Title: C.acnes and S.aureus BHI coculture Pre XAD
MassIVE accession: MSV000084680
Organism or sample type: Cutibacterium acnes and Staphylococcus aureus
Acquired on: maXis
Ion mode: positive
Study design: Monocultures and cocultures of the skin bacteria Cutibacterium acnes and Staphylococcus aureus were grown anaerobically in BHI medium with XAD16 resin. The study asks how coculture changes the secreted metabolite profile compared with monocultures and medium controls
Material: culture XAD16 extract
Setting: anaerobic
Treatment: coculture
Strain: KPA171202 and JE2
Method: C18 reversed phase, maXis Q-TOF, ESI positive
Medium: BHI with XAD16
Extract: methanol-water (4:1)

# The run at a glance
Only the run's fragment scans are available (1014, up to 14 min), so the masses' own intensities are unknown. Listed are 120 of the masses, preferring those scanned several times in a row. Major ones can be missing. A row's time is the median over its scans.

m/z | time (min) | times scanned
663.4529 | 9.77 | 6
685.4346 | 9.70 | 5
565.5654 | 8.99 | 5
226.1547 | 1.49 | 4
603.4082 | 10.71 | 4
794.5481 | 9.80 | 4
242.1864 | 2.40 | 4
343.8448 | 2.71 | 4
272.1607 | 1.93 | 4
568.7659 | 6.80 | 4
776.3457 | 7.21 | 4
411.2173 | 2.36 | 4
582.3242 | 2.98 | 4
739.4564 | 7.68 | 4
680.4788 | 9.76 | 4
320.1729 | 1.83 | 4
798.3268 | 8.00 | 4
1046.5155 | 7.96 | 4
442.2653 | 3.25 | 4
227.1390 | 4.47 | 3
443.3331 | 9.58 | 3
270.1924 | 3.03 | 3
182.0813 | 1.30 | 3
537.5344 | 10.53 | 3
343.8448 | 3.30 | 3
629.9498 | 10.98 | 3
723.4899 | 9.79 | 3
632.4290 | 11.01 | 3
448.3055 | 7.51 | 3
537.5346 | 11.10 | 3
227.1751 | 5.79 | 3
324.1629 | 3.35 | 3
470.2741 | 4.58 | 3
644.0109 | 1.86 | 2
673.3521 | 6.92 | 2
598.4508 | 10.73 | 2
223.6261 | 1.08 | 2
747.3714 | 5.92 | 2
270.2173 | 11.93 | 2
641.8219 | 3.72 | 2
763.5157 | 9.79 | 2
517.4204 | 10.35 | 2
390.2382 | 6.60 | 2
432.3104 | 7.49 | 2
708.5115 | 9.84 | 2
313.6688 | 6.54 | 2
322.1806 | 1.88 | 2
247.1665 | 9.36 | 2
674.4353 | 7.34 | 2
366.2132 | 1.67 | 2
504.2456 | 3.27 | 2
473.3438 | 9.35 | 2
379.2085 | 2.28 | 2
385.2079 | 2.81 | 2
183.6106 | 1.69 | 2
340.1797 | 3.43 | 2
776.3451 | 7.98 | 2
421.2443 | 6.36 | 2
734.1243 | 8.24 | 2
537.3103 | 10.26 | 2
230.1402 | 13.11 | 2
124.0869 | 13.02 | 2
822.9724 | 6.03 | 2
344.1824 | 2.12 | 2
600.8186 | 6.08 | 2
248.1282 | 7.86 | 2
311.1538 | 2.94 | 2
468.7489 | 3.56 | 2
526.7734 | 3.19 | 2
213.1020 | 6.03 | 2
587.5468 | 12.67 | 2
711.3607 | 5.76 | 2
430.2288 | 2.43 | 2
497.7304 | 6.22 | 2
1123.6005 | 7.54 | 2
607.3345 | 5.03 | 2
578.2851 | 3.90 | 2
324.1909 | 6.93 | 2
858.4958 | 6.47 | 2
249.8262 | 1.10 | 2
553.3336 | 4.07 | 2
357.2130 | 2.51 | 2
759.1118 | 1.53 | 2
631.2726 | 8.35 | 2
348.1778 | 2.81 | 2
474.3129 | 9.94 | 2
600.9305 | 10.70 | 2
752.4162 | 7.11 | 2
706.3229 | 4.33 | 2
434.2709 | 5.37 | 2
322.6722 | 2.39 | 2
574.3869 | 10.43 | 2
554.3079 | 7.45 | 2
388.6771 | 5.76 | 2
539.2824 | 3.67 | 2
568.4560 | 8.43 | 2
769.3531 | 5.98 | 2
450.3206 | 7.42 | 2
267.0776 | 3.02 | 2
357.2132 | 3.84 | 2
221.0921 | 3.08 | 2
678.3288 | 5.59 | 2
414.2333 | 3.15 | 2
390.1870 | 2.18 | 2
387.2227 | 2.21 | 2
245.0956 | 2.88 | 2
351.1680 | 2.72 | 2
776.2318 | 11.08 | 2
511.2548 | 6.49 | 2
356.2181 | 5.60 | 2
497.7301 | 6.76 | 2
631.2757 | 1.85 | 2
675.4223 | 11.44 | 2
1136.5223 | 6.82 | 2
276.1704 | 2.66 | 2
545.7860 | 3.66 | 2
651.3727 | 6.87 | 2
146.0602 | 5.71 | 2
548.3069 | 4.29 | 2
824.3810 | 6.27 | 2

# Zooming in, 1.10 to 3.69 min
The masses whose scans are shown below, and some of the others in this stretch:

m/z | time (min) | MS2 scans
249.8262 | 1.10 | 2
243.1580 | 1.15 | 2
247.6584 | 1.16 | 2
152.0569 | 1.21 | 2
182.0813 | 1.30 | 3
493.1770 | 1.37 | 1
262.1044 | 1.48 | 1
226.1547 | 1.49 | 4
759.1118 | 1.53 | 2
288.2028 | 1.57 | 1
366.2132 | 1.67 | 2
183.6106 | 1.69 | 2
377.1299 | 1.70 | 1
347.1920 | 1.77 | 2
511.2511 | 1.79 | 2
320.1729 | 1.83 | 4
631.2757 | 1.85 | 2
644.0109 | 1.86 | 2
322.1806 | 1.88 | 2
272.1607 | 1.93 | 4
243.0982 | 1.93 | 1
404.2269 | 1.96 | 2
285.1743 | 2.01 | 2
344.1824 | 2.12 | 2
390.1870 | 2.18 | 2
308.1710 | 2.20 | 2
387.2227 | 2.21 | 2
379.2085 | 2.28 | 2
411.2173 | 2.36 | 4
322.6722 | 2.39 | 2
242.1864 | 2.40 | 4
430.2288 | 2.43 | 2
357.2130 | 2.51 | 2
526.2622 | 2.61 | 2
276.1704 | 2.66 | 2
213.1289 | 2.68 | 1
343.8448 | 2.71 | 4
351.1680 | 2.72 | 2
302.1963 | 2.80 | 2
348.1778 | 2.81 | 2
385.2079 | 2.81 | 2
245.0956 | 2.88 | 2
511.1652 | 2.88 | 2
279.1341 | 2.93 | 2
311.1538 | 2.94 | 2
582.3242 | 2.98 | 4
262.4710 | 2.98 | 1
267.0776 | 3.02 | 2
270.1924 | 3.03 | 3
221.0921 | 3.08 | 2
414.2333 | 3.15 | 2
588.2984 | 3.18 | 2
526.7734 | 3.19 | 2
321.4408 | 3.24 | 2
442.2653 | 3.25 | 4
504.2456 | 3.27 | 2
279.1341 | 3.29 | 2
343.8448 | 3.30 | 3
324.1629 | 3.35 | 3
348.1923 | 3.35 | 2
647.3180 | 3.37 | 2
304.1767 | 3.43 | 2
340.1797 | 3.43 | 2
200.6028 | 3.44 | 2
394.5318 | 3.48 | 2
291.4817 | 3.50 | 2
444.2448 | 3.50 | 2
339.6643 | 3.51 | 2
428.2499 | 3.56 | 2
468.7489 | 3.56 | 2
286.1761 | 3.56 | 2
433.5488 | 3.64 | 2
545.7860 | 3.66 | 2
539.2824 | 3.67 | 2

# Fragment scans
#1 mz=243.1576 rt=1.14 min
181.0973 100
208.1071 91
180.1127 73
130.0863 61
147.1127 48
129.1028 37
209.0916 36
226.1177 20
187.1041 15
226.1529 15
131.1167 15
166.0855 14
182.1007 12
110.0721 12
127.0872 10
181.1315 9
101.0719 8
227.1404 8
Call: Unknown.

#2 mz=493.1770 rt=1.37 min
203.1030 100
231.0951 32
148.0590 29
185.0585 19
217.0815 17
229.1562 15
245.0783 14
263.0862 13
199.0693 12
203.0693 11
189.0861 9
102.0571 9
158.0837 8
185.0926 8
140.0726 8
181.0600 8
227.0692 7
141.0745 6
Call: Likely formula C18H28N4O12 ([M+H]+, ion C18H29N4O12+).
Structure candidates for C18H28N4O12 [M+H]+, most likely first: CC(O)C(N)C(=O)NC(CCC(=O)O)C(=O)NC(CC(=O)O)C(=O)NC(CCC(=O)O)C(=O)O (in silico): 0.12 | not listed: 0.88
Peak assignments: m/z 181.0600 C8H9N2O3+ | m/z 185.0585 C10H7N3O+• | m/z 185.0926 C8H13N2O3+ | m/z 189.0861 C7H13N2O4+ | m/z 203.1030 C8H15N2O4+ | m/z 217.0815 C8H13N2O5+ | m/z 229.1562 C11H21N2O3+ | m/z 231.0951 C4H15N4O7+ | m/z 245.0783 C9H13N2O6+ | m/z 263.0862 C9H15N2O7+

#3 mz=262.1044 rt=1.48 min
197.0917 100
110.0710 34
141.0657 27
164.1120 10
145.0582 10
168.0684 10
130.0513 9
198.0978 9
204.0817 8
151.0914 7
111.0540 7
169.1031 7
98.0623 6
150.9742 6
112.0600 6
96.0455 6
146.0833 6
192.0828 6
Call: Small ions: 141.0657 C6H9N2O2+, 110.0710 C5H8N3+. Commonly read as 110.0710 (histidine immonium), though other structures fit.

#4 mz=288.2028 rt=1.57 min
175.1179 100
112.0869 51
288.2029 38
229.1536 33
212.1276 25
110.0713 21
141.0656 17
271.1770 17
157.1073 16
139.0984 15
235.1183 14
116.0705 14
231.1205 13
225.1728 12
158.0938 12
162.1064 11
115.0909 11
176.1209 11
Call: Precursor loses NH3 to 271.1770. Candidate ion formulas, none certain: C12H26N5O3+ 0.67. Top candidate: [M+H]+ of C12H25N5O3. Assuming C12H26N5O3+: assigned ions: 271.1770 C12H23N4O3+, 175.1179 C6H15N4O2+, 141.0656 C6H9N2O2+, 139.0984 C6H11N4+, 116.0705 C5H10NO2+, 112.0869 C5H10N3+, 110.0713 C5H8N3+.

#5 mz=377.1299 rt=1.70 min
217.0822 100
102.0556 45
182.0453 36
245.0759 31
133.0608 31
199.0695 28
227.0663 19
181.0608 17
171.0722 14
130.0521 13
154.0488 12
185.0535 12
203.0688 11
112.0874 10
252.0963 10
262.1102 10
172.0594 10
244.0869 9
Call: Tentatively Asp-Glu-Asn, NC(=O)CC(NC(=O)C(CCC(=O)O)NC(=O)C(N)CC(=O)O)C(=O)O or a related isomer (C13H20N4O9, [M+H]+).
Peak assignments: m/z 102.0556 C4H8NO2+ | m/z 112.0874 C5H10N3+ | m/z 130.0521 C8H6N2+• | m/z 133.0608 C4H9N2O3+ | m/z 154.0488 C5H6N4O2+• | m/z 181.0608 C8H9N2O3+ (loss of C5H12N2O6) | m/z 182.0453 C8H8NO4+ (loss of C5H13N3O5) | m/z 203.0688 C10H9N3O2+• | m/z 217.0822 C8H13N2O5+ (loss of C5H8N2O4) | m/z 227.0663 C9H11N2O5+ (loss of C4H10N2O4) | m/z 245.0759 C9H13N2O6+ (loss of C4H8N2O3)

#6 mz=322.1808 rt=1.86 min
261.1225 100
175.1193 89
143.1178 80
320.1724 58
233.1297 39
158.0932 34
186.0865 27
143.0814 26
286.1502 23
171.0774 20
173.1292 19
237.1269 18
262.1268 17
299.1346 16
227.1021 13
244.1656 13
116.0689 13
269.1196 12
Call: Small ions: 143.0814 C6H11N2O2+.

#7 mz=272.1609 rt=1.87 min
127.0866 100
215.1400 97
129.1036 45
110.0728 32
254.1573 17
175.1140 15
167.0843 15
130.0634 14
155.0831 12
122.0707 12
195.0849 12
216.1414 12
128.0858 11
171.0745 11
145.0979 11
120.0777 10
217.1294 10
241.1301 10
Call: Likely formula C12H21N3O4 ([M+H]+, ion C12H22N3O4+). This scan alone may not settle the call.
Structure candidates for C12H21N3O4 [M+H]+, most likely first: Gly-Pro-Val, CC(C)C(NC(=O)C1CCCN1C(=O)CN)C(=O)O: 0.18 | not listed: 0.82
Peak assignments: m/z 120.0777 C3H10N3O2+ (loss of C9H12O2) | m/z 122.0707 C6H8N3+ (loss of C6H14O4) | m/z 127.0866 C6H11N2O+ (loss of C6H11NO3) | m/z 145.0979 C6H13N2O2+ (loss of C6H9NO2) | m/z 215.1400 C10H19N2O3+ (loss of C2H3NO)

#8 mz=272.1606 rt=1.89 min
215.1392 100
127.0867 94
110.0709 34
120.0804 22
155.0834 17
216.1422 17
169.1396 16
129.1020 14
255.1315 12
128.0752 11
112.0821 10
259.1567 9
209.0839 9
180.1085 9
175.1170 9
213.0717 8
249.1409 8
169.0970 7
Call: Likely formula C12H21N3O4 ([M+H]+, ion C12H22N3O4+). Class: Carboxylic acids and derivatives.
Structure candidates for C12H21N3O4 [M+H]+, most likely first: Gly-Pro-Val, CC(C)C(NC(=O)C1CCCN1C(=O)CN)C(=O)O: 0.20 | not listed: 0.80
Peak assignments: m/z 110.0709 C5H8N3+ (loss of C7H14O4) | m/z 120.0804 C8H10N+ (loss of C4H12N2O4) | m/z 127.0867 C6H11N2O+ (loss of C6H11NO3) | m/z 129.1020 C6H13N2O+ (loss of C6H9NO3) | m/z 169.0970 C8H13N2O2+ (loss of C4H9NO2) | m/z 215.1392 C10H19N2O3+ (loss of C2H3NO)

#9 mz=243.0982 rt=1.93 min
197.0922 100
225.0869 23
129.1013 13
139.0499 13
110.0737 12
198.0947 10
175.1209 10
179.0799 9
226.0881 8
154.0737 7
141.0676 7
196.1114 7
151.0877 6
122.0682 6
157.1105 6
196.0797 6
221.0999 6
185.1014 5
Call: Likely formula C10H14N2O5 ([M+H]+, ion C10H15N2O5+).
Peak assignments: m/z 129.1013 C6H13N2O+ (loss of C4H2O4) | m/z 139.0499 C6H7N2O2+ (loss of C4H8O3) | m/z 151.0877 C8H11N2O+ (loss of C2H4O4) | m/z 197.0922 C9H13N2O3+ (loss of CH2O2) | m/z 225.0869 C10H13N2O4+ (loss of H2O)

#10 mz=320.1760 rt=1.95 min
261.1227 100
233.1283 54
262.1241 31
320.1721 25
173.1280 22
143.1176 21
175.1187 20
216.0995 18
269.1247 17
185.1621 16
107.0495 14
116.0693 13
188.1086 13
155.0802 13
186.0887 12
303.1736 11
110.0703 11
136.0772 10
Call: Small ions: 107.0495 C7H7O+.

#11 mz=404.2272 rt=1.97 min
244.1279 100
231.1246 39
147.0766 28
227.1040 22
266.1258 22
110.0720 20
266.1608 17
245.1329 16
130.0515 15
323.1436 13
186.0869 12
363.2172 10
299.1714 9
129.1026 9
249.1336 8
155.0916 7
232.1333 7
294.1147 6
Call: Small ions: 147.0766 C5H11N2O3+, 129.1026 C6H13N2O+.

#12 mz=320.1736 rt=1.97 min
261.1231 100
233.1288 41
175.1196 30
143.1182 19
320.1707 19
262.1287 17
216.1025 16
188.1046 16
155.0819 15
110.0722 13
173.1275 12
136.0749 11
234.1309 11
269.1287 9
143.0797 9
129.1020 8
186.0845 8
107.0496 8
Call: Best ion formula, uncertain: C15H22N5O3+.
Peak assignments: m/z 107.0496 C7H7O+ | m/z 110.0722 C5H8N3+ | m/z 129.1020 C6H13N2O+ (loss of C9H9N3O2) | m/z 136.0749 C8H10NO+ (loss of C7H12N4O2) | m/z 143.1182 C7H15N2O+ (loss of C8H7N3O2) | m/z 155.0819 C7H11N2O2+ (loss of C8H11N3O) | m/z 175.1196 C6H15N4O2+ (loss of C9H7NO) | m/z 188.1046 C10H12N4+• | m/z 216.1025 C13H14NO2+ (loss of C2H8N4O) | m/z 233.1288 C13H17N2O2+ (loss of C2H5N3O) | m/z 261.1231 C14H17N2O3+ (loss of CH5N3) | m/z 320.1707 precursor

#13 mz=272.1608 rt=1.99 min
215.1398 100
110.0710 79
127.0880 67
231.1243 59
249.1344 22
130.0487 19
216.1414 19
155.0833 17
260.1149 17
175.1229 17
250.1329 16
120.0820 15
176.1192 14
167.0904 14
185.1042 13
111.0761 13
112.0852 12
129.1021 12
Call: Likely formula C12H21N3O4 ([M+H]+, ion C12H22N3O4+).

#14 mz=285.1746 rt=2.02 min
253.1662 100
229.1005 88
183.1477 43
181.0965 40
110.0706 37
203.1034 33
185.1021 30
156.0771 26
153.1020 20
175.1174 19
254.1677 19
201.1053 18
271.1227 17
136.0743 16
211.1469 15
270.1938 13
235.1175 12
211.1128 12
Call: Small ions: 110.0706 C5H8N3+. Commonly read as 110.0706 (histidine immonium), though other structures fit.

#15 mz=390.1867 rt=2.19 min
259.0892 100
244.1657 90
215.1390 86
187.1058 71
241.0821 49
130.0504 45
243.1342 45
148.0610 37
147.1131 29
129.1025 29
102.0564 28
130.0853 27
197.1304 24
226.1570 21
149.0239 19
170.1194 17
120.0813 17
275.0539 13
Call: Likely formula C16H27N3O8 ([M+H]+, ion C16H28N3O8+). Class: Polypeptides.
Structure candidates for C16H27N3O8 [M+H]+, most likely first: Leu-Glu-Glu, CC(C)CC(N)C(=O)NC(CCC(=O)O)C(=O)NC(CCC(=O)O)C(=O)O: 0.14 | Ile-Glu-Glu, CCC(C)C(N)C(=O)NC(CCC(=O)O)C(=O)NC(CCC(=O)O)C(=O)O: 0.10 | not listed: 0.76
Peak assignments: m/z 120.0813 C8H10N+ | m/z 129.1025 C6H13N2O+ | m/z 130.0504 C5H8NO3+ | m/z 147.1131 C6H15N2O2+ | m/z 148.0610 C5H10NO4+ | m/z 149.0239 C8H5O3+ | m/z 215.1390 C10H19N2O3+ (loss of C6H9NO5) | m/z 241.0821 C10H13N2O5+ (loss of C6H15NO3) | m/z 243.1342 C11H19N2O4+ (loss of C5H9NO4) | m/z 244.1657 C11H22N3O3+ (loss of C5H6O5)

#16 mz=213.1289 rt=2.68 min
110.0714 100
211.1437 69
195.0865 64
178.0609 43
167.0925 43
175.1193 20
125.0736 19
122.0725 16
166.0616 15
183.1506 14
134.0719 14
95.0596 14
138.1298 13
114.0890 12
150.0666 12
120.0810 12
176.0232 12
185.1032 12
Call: No annotation.

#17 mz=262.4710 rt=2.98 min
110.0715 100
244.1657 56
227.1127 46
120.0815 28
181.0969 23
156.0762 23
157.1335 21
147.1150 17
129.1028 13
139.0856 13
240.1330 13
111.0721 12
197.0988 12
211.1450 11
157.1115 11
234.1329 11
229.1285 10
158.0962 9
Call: Not annotated.

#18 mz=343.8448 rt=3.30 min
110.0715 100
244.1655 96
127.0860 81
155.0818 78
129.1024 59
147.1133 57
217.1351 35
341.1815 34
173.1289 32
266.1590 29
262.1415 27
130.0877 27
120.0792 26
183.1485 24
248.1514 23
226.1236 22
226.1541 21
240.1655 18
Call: No annotation.

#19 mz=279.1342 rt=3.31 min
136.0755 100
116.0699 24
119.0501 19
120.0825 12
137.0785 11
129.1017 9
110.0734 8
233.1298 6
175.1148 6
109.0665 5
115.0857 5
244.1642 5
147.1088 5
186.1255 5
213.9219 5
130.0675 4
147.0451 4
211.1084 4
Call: Tentatively tyrosyl-proline, NC(Cc1ccc(O)cc1)C(=O)N1CCCC1C(=O)O or a related isomer (C14H18N2O4, [M+H]+). Class: Carboxylic acids and derivatives.
Structure candidates for C14H18N2O4 [M+H]+, most likely first: tyrosyl-proline, NC(Cc1ccc(O)cc1)C(=O)N1CCCC1C(=O)O: 0.49 | not listed: 0.51
Peak assignments: m/z 115.0857 C5H11N2O+ (loss of C9H8O3) | m/z 116.0699 C5H10NO2+ (loss of C9H9NO2) | m/z 119.0501 C8H7O+ (loss of C6H12N2O3) | m/z 129.1017 C6H13N2O+ (loss of C8H6O3) | m/z 136.0755 C8H10NO+ (loss of C6H9NO3) | m/z 233.1298 C13H17N2O2+ (loss of CH2O2)

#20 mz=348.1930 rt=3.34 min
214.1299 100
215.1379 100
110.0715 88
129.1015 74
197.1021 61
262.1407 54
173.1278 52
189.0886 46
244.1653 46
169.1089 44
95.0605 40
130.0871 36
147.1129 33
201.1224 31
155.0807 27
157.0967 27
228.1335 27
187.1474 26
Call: Small ions: 147.1129 C6H15N2O2+, 130.0871 C6H12NO2+, 95.0605 C5H7N2+.

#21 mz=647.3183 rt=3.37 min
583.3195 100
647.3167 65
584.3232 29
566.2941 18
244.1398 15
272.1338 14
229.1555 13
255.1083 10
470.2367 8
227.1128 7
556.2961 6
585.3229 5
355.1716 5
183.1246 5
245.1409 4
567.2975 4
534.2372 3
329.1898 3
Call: Best ion formula, uncertain: C26H47N8O9S+.
Peak assignments: m/z 183.1246 C8H15N4O+ | m/z 229.1555 C11H21N2O3+ | m/z 244.1398 C9H18N5O3+ | m/z 556.2961 C25H42N5O9+ (loss of CH5N3S) | m/z 583.3195 C25H43N8O8+ (loss of CH4OS) | m/z 647.3167 precursor

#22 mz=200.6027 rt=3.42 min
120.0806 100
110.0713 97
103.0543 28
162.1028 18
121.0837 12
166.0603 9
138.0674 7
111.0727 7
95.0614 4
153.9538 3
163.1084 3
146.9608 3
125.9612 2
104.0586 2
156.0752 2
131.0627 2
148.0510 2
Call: Unknown.

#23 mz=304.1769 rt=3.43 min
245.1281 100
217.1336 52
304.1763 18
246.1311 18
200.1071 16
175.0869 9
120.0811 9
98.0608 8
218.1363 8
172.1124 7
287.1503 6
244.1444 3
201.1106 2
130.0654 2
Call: [M+H]+ of C15H21N5O2; probably N=C(N)NCCCC1NC(=O)C(Cc2ccccc2)NC1=O or a near isomer. Class: Carboxylic acids and derivatives.
Peak assignments: m/z 98.0608 C5H8NO+ | m/z 120.0811 C8H10N+ (loss of C7H12N4O2) | m/z 172.1124 C12H14N+ (loss of C3H8N4O2) | m/z 175.0869 C10H11N2O+ (loss of C5H11N3O) | m/z 200.1071 C13H14NO+ (loss of C2H8N4O) | m/z 217.1336 C13H17N2O+ (loss of C2H5N3O) | m/z 245.1281 C14H17N2O2+ (loss of CH5N3) | m/z 287.1503 C15H19N4O2+ (loss of NH3) | m/z 304.1763 precursor

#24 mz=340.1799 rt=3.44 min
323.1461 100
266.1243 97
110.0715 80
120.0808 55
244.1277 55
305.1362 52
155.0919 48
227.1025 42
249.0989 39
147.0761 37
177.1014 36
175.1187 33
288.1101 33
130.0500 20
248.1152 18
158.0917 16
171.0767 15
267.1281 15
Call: Small ions: 158.0917 C6H12N3O2+, 130.0500 C5H8NO3+, 120.0808 C8H10N+. Commonly read as 120.0808 (phenylalanine immonium), though other structures fit.

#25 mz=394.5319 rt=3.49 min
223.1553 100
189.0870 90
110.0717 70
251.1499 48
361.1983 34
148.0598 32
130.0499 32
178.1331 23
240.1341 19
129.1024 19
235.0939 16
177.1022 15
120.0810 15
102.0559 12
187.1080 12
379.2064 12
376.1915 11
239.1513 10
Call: Small ions: 130.0499 C5H8NO3+, 120.0810 C8H10N+, 102.0559 C4H8NO2+. Commonly read as 120.0810 (phenylalanine immonium), though other structures fit.

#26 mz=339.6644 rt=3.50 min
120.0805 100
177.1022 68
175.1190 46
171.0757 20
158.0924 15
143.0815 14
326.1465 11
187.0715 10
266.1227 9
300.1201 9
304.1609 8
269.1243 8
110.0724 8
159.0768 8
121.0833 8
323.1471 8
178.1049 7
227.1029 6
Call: Small ions: 120.0805 C8H10N+. Commonly read as 120.0805 (phenylalanine immonium), though other structures fit.

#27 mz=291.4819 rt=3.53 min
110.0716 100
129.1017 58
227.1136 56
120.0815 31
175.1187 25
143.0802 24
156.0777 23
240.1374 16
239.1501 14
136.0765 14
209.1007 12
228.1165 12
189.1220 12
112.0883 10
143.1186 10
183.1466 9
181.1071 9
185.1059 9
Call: Not annotated.

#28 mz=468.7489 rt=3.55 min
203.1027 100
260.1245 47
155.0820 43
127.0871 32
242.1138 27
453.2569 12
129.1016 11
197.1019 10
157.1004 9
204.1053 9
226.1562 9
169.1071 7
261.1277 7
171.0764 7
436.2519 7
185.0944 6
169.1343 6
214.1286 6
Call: Small ions: 171.0764 C7H11N2O3+, 169.1343 C9H17N2O+, 157.1004 C12H13+, 127.0871 C6H11N2O+.

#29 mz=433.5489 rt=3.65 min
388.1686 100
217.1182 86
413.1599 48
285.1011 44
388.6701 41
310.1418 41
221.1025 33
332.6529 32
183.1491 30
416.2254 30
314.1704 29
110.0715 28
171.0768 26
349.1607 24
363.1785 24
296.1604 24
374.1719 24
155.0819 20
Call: Unassigned.

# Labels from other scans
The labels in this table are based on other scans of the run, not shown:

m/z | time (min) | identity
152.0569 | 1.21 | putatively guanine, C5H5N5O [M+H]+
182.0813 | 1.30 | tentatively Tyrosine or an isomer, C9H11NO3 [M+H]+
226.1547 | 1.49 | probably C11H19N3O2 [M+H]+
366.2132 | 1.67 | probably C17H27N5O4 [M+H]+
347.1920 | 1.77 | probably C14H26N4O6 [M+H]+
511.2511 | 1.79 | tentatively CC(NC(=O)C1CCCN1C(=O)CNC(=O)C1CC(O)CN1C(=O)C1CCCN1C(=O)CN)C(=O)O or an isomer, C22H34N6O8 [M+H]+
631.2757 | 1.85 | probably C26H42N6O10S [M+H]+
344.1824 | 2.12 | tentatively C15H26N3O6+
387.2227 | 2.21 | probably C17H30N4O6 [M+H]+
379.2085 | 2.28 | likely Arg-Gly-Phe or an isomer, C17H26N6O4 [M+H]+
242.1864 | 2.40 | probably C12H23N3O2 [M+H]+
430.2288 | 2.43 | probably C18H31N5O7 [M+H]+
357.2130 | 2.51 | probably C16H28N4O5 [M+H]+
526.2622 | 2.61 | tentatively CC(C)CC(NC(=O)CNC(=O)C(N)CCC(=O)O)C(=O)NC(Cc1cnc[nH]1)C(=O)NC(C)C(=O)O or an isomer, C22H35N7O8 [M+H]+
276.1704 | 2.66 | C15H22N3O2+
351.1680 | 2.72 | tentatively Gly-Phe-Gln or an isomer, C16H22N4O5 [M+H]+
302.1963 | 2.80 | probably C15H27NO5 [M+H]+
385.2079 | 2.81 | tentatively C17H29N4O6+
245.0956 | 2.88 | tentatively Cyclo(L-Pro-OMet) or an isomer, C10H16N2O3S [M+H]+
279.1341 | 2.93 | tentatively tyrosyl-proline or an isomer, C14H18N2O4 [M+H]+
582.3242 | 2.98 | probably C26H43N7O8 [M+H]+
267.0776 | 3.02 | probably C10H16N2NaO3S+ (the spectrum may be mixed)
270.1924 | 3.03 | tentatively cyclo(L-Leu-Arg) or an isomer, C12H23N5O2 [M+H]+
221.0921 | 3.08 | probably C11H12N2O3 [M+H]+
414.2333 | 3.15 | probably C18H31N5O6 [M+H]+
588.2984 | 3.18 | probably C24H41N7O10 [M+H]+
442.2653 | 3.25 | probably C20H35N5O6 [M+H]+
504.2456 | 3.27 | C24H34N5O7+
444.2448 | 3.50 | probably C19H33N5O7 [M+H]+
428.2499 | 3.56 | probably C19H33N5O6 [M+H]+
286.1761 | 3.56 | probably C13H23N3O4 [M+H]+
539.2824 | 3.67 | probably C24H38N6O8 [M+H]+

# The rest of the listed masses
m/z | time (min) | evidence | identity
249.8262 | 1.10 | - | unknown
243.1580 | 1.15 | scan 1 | unknown
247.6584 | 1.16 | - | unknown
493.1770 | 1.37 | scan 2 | probably C18H28N4O12 [M+H]+
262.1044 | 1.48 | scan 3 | unknown
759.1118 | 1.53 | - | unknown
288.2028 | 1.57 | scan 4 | unknown
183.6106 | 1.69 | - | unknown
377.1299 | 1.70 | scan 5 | tentatively Asp-Glu-Asn or an isomer, C13H20N4O9 [M+H]+
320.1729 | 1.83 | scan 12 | tentatively C15H22N5O3+
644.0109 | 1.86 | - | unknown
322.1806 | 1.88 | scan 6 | unknown
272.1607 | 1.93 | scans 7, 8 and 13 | probably C12H21N3O4 [M+H]+
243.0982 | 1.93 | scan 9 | probably C10H14N2O5 [M+H]+
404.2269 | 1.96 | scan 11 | unknown
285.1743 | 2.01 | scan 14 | unknown
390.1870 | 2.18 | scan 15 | probably C16H27N3O8 [M+H]+
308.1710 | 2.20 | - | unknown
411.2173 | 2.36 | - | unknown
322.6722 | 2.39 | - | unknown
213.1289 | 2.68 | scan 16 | unknown
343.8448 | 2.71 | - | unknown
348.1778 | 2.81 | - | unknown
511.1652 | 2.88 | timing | probably [2M+Na]+ of the molecule that gives 245.0956 (tentatively Cyclo(L-Pro-OMet) or an isomer)
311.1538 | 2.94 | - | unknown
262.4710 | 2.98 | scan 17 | unknown
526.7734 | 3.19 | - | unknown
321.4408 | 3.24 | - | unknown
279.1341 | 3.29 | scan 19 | tentatively tyrosyl-proline or an isomer, C14H18N2O4 [M+H]+
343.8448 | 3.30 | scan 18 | unknown
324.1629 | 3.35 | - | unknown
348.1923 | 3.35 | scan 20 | unknown
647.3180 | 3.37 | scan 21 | tentatively C26H47N8O9S+
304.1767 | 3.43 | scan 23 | likely N=C(N)NCCCC1NC(=O)C(Cc2ccccc2)NC1=O or an isomer, C15H21N5O2 [M+H]+
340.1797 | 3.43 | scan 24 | unknown
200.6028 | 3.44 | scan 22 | unknown
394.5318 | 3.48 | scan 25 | unknown
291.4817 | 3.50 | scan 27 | unknown
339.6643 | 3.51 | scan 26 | unknown
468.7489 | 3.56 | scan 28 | unknown
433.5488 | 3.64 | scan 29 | unknown
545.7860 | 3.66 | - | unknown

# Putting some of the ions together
- At 2.88 min, 2 masses probably come from one molecule, tentatively Cyclo(L-Pro-OMet) or an isomer (C10H16N2O3S): 245.0956 [M+H]+ and 511.1652 [2M+Na]+.